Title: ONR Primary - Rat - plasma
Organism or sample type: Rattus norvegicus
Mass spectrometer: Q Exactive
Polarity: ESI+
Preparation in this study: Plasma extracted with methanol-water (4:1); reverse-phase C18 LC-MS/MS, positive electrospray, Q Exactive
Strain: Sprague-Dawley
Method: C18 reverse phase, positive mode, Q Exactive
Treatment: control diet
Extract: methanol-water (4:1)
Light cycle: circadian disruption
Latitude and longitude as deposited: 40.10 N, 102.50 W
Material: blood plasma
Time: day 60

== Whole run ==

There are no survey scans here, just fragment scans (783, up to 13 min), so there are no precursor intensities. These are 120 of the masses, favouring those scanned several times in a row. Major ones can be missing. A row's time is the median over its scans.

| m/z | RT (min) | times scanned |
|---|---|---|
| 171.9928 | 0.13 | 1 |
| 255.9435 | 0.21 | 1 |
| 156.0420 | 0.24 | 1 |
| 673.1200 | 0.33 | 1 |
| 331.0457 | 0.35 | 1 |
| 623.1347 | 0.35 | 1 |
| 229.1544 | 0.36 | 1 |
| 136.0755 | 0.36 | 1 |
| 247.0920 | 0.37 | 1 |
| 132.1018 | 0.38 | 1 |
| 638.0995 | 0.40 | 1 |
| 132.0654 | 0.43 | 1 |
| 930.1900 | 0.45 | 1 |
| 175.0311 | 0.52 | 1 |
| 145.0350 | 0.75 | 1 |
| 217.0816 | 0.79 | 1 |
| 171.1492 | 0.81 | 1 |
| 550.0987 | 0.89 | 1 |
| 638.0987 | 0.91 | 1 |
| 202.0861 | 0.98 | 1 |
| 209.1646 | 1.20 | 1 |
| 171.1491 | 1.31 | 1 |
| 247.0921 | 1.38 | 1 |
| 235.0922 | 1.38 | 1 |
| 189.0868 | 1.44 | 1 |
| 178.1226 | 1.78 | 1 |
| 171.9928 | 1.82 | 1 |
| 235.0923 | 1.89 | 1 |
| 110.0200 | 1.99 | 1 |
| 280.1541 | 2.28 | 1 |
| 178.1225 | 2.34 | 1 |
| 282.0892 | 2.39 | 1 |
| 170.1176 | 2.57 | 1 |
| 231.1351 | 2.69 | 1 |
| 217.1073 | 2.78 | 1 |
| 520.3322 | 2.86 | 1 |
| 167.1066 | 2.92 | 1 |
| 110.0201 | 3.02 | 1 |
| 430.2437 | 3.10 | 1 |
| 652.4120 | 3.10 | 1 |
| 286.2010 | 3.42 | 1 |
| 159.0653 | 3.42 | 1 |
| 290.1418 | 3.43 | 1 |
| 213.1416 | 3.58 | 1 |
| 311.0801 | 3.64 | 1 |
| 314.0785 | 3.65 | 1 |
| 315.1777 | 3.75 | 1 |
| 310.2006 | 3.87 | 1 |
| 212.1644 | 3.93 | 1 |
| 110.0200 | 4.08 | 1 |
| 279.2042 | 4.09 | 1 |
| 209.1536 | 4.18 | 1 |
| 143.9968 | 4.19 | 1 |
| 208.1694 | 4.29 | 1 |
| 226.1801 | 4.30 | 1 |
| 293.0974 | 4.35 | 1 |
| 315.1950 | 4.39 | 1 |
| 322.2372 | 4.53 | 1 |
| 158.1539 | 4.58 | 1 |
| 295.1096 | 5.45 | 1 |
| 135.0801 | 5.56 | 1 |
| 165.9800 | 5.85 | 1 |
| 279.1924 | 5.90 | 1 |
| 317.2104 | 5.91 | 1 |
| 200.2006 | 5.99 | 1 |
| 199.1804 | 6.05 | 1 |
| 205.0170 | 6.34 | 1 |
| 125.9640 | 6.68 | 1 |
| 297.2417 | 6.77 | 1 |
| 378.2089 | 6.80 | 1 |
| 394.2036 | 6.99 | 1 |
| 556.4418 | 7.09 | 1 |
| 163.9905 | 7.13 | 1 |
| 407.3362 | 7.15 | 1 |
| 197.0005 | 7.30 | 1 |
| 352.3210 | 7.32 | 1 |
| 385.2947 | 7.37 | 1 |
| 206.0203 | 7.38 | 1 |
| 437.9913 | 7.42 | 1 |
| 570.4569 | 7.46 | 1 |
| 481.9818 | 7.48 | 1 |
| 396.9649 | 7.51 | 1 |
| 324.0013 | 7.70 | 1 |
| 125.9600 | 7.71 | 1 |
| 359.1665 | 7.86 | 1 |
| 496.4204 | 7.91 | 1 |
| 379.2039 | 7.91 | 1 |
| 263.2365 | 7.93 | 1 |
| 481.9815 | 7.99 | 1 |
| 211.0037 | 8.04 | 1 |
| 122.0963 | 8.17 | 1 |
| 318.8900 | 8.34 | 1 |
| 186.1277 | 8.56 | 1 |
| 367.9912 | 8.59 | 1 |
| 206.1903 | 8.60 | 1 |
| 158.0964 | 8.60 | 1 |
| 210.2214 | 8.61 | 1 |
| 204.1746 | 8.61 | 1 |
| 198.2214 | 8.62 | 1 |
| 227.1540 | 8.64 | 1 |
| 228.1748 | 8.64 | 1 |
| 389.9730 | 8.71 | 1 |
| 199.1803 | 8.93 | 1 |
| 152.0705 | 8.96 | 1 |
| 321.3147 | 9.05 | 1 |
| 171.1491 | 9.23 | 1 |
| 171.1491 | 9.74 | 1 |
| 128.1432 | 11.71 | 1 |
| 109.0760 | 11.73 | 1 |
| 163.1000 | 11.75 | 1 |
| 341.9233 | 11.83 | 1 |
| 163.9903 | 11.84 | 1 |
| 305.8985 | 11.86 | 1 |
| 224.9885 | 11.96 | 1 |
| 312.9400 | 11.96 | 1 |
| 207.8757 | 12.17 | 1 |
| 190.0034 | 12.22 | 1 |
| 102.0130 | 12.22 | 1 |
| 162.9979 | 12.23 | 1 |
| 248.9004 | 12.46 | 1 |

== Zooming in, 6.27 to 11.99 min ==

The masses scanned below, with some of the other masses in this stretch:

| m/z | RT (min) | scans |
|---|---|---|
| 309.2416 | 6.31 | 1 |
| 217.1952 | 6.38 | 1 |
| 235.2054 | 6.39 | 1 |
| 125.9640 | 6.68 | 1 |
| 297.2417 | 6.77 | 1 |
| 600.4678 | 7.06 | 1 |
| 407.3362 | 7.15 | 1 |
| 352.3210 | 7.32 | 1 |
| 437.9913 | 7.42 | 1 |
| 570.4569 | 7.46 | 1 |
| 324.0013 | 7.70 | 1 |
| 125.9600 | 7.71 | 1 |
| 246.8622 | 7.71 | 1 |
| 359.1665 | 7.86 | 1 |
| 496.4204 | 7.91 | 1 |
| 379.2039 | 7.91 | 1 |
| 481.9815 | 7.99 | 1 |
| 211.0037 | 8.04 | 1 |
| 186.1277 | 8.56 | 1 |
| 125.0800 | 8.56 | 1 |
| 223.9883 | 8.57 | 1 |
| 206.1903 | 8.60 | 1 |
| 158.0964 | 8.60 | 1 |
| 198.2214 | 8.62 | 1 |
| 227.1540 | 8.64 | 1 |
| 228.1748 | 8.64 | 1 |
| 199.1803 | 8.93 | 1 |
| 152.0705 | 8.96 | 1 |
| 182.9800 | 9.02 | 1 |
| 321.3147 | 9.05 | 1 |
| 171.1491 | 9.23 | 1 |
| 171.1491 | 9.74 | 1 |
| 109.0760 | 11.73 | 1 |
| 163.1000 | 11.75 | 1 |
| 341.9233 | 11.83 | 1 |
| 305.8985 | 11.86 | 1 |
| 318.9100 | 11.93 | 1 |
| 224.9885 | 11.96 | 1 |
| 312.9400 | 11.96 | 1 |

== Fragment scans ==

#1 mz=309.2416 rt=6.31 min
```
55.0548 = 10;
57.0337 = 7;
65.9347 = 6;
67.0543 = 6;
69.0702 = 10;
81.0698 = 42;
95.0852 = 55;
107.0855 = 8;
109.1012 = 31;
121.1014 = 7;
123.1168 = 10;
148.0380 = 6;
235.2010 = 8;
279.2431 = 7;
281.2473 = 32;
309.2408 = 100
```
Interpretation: The ion is C19H33O3+. (p = 0.99).
Peak assignments:
309.2408 precursor
281.2473 C18H33O2+ loss of CO
123.1168 C9H15+ loss of C10H18O3
121.1014 C9H13+ loss of C10H20O3
109.1012 C8H13+
107.0855 C8H11+
95.0852 C7H11+
81.0698 C6H9+
69.0702 C5H9+
67.0543 C5H7+
57.0337 C3H5O+
55.0548 C4H7+

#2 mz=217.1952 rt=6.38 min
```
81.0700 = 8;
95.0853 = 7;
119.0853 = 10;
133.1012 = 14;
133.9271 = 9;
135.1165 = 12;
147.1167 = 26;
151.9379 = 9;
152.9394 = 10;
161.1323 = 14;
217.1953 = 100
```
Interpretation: The ion is C16H25+. (p = 0.98).
Peak assignments:
217.1953 precursor
161.1323 C12H17+ loss of C4H8
147.1167 C11H15+ loss of C5H10
135.1165 C10H15+ loss of C6H10
133.1012 C10H13+ loss of C6H12
119.0853 C9H11+ loss of C7H14
95.0853 C7H11+ loss of C9H14
81.0700 C6H9+ loss of C10H16

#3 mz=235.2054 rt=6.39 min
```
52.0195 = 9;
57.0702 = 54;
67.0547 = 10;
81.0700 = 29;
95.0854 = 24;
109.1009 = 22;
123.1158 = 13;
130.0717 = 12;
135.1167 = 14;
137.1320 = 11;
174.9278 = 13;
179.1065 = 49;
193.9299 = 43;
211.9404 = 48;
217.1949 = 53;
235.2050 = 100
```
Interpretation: The ion is C16H27O+. (p = 0.93).
Peak assignments:
235.2050 precursor
217.1949 C16H25+ loss of H2O
137.1320 C10H17+ loss of C6H10O
135.1167 C10H15+ loss of C6H12O
123.1158 C9H15+ loss of C7H12O
109.1009 C8H13+ loss of C8H14O
95.0854 C7H11+ loss of C9H16O
81.0700 C6H9+ loss of C10H18O
67.0547 C5H7+ loss of C11H20O
57.0702 C4H9+ loss of C12H18O

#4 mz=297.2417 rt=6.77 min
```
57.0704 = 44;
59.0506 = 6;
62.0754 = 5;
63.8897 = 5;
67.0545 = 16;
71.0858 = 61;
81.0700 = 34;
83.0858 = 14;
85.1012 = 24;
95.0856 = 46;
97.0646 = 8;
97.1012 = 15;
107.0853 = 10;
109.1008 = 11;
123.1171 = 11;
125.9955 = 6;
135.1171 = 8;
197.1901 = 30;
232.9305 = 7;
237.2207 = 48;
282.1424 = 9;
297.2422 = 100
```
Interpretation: The ion is C18H33O3+. (p = 1.00).
Peak assignments:
297.2422 precursor
237.2207 C16H29O+ loss of C2H4O2
197.1901 C13H25O+ loss of C5H8O2
135.1171 C10H15+ loss of C8H18O3
123.1171 C9H15+ loss of C9H18O3
109.1008 C8H13+ loss of C10H20O3
107.0853 C8H11+ loss of C10H22O3
97.1012 C7H13+
97.0646 C6H9O+
95.0856 C7H11+
85.1012 C6H13+
83.0858 C6H11+
81.0700 C6H9+
71.0858 C5H11+
67.0545 C5H7+
57.0704 C4H9+

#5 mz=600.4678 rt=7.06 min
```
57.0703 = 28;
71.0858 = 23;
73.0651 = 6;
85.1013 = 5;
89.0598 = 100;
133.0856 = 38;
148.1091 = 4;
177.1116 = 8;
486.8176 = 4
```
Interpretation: [M+NH4]+, C30H62O10, CCCCCCCCCCCCOCCOCCOCCOCCOCCOCCOCCOCCOCCO, Polidocanol [level 2] Chain isomers are possible. Belongs to Organooxygen compounds.
Peak assignments:
177.1116 C8H17O4+
133.0856 C6H13O3+
89.0598 C4H9O2+
85.1013 C6H13+
73.0651 C4H9O+
71.0858 C5H11+
57.0703 C4H9+

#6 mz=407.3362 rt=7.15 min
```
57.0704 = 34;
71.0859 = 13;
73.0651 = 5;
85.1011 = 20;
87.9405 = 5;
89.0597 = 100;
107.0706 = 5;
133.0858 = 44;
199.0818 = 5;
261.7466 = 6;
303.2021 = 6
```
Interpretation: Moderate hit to Laureth-5, C(CCCCCCCCC)CCOCCOCCOCCOCCOCCO; C22H46O6 as [M+H]+. The formula is firmer than the structure. Chain, branch and double-bond positions are not determined. Compound class: Organic oxygen compounds / Organooxygen compounds.
Peak assignments:
85.1011 C6H13+
73.0651 C4H9O+
71.0859 C5H11+
57.0704 C4H9+

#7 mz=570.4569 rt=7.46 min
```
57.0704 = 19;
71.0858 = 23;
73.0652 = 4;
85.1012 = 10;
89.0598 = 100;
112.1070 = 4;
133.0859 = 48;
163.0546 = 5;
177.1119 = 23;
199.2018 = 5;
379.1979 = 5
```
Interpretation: Tentatively CCCCCCCCCCCCCOCCOCCOCCOCCOCCOCCOCCOCCO or a related isomer (C29H60O9, [M+NH4]+). (p = 0.54). Class: Organooxygen compounds.
Peak assignments:
177.1119 C8H17O4+
133.0859 C6H13O3+
89.0598 C4H9O2+
85.1012 C6H13+
73.0652 C4H9O+
71.0858 C5H11+
57.0704 C4H9+

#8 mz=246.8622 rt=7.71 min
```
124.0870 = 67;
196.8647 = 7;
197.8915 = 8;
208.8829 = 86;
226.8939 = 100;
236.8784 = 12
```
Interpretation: Likely inorganic or metal-containing ion. (p = 0.80)

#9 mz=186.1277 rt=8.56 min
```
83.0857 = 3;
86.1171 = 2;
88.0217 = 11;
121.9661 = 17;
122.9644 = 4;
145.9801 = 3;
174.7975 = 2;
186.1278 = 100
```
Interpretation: Likely inorganic or metal-containing ion. A better scan would help confirm this. (p = 0.78)

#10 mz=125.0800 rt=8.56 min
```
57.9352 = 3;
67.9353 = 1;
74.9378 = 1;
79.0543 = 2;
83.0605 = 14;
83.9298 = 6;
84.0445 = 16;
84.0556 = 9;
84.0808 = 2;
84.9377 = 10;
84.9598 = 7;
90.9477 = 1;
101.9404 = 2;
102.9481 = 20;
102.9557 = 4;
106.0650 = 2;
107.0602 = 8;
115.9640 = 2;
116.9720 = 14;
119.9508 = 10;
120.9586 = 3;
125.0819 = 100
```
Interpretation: No confident formula. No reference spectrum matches.

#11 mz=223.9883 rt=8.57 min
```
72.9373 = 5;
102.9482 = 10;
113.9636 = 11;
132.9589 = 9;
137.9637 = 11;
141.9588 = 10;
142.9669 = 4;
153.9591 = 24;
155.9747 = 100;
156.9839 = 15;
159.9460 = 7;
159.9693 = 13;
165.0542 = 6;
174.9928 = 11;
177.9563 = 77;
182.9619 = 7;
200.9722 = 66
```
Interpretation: Likely inorganic or metal-containing ion. (p = 0.80)

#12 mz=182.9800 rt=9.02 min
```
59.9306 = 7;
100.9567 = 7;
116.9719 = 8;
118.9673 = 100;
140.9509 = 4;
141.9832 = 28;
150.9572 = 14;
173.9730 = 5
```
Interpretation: Likely inorganic or metal-containing ion. (p = 0.80)

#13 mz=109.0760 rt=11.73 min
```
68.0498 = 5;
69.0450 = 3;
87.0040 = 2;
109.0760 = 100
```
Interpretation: The ion is C6H9N2+. (p = 1.00).
Peak assignments:
109.0760 precursor
69.0450 C3H5N2+ loss of C3H4
68.0498 C4H6N+ loss of C2H3N

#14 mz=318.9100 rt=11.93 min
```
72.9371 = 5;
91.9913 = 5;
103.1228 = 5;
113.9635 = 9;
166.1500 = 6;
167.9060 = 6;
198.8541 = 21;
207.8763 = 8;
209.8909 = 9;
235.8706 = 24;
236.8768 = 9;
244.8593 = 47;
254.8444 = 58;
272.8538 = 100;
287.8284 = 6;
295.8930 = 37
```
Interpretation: Likely inorganic or metal-containing ion. (p = 0.80)

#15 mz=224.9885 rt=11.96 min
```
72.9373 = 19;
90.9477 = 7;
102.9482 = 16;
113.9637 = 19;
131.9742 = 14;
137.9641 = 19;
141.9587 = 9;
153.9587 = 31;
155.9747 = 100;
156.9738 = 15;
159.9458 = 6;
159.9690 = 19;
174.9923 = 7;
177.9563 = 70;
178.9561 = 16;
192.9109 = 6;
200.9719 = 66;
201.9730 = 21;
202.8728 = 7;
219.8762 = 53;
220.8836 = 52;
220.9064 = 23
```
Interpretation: Likely inorganic or metal-containing ion. (p = 0.80)

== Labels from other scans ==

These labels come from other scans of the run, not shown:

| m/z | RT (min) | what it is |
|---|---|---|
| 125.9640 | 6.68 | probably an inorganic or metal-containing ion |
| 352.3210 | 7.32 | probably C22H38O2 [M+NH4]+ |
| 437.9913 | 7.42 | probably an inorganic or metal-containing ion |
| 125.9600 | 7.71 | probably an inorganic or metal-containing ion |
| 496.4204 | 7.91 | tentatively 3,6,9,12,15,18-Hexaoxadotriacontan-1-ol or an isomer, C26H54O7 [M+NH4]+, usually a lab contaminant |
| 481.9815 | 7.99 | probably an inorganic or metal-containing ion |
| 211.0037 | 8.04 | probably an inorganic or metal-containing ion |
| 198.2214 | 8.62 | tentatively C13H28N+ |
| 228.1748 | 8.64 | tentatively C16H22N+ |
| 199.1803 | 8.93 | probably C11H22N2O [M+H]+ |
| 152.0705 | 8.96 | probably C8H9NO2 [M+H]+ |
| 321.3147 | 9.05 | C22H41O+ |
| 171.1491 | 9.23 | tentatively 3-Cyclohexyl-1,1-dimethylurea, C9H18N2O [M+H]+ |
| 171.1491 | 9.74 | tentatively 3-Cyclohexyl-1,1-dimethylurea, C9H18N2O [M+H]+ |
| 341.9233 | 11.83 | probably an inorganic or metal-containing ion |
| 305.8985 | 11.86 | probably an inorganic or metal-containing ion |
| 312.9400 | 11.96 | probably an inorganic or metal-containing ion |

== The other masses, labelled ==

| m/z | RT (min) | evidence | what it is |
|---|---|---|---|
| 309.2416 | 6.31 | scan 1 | C19H33O3+ |
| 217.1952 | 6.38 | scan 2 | C16H25+ |
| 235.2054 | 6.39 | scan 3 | C16H27O+ |
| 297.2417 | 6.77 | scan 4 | C18H33O3+ |
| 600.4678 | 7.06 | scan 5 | putatively Polidocanol or an isomer, C30H62O10 [M+NH4]+, usually a lab contaminant |
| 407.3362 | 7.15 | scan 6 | tentatively Laureth-5 or an isomer, C22H46O6 [M+H]+, usually a lab contaminant |
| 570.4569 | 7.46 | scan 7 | tentatively CCCCCCCCCCCCCOCCOCCOCCOCCOCCOCCOCCOCCO or an isomer, C29H60O9 [M+NH4]+, usually a lab contaminant |
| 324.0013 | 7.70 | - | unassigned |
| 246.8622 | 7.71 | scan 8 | probably an inorganic or metal-containing ion |
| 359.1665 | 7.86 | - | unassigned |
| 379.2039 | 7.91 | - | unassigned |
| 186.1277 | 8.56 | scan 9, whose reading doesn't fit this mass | unassigned |
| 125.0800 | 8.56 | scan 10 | unassigned |
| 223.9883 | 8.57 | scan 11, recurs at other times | probably an inorganic or metal-containing ion (perhaps background, or a peak's tail) |
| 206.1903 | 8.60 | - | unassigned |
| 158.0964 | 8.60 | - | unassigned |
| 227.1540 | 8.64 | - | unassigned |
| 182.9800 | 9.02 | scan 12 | probably an inorganic or metal-containing ion |
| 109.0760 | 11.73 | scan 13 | C6H9N2+ |
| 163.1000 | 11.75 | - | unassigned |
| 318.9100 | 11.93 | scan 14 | probably an inorganic or metal-containing ion |
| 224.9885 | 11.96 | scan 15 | probably an inorganic or metal-containing ion |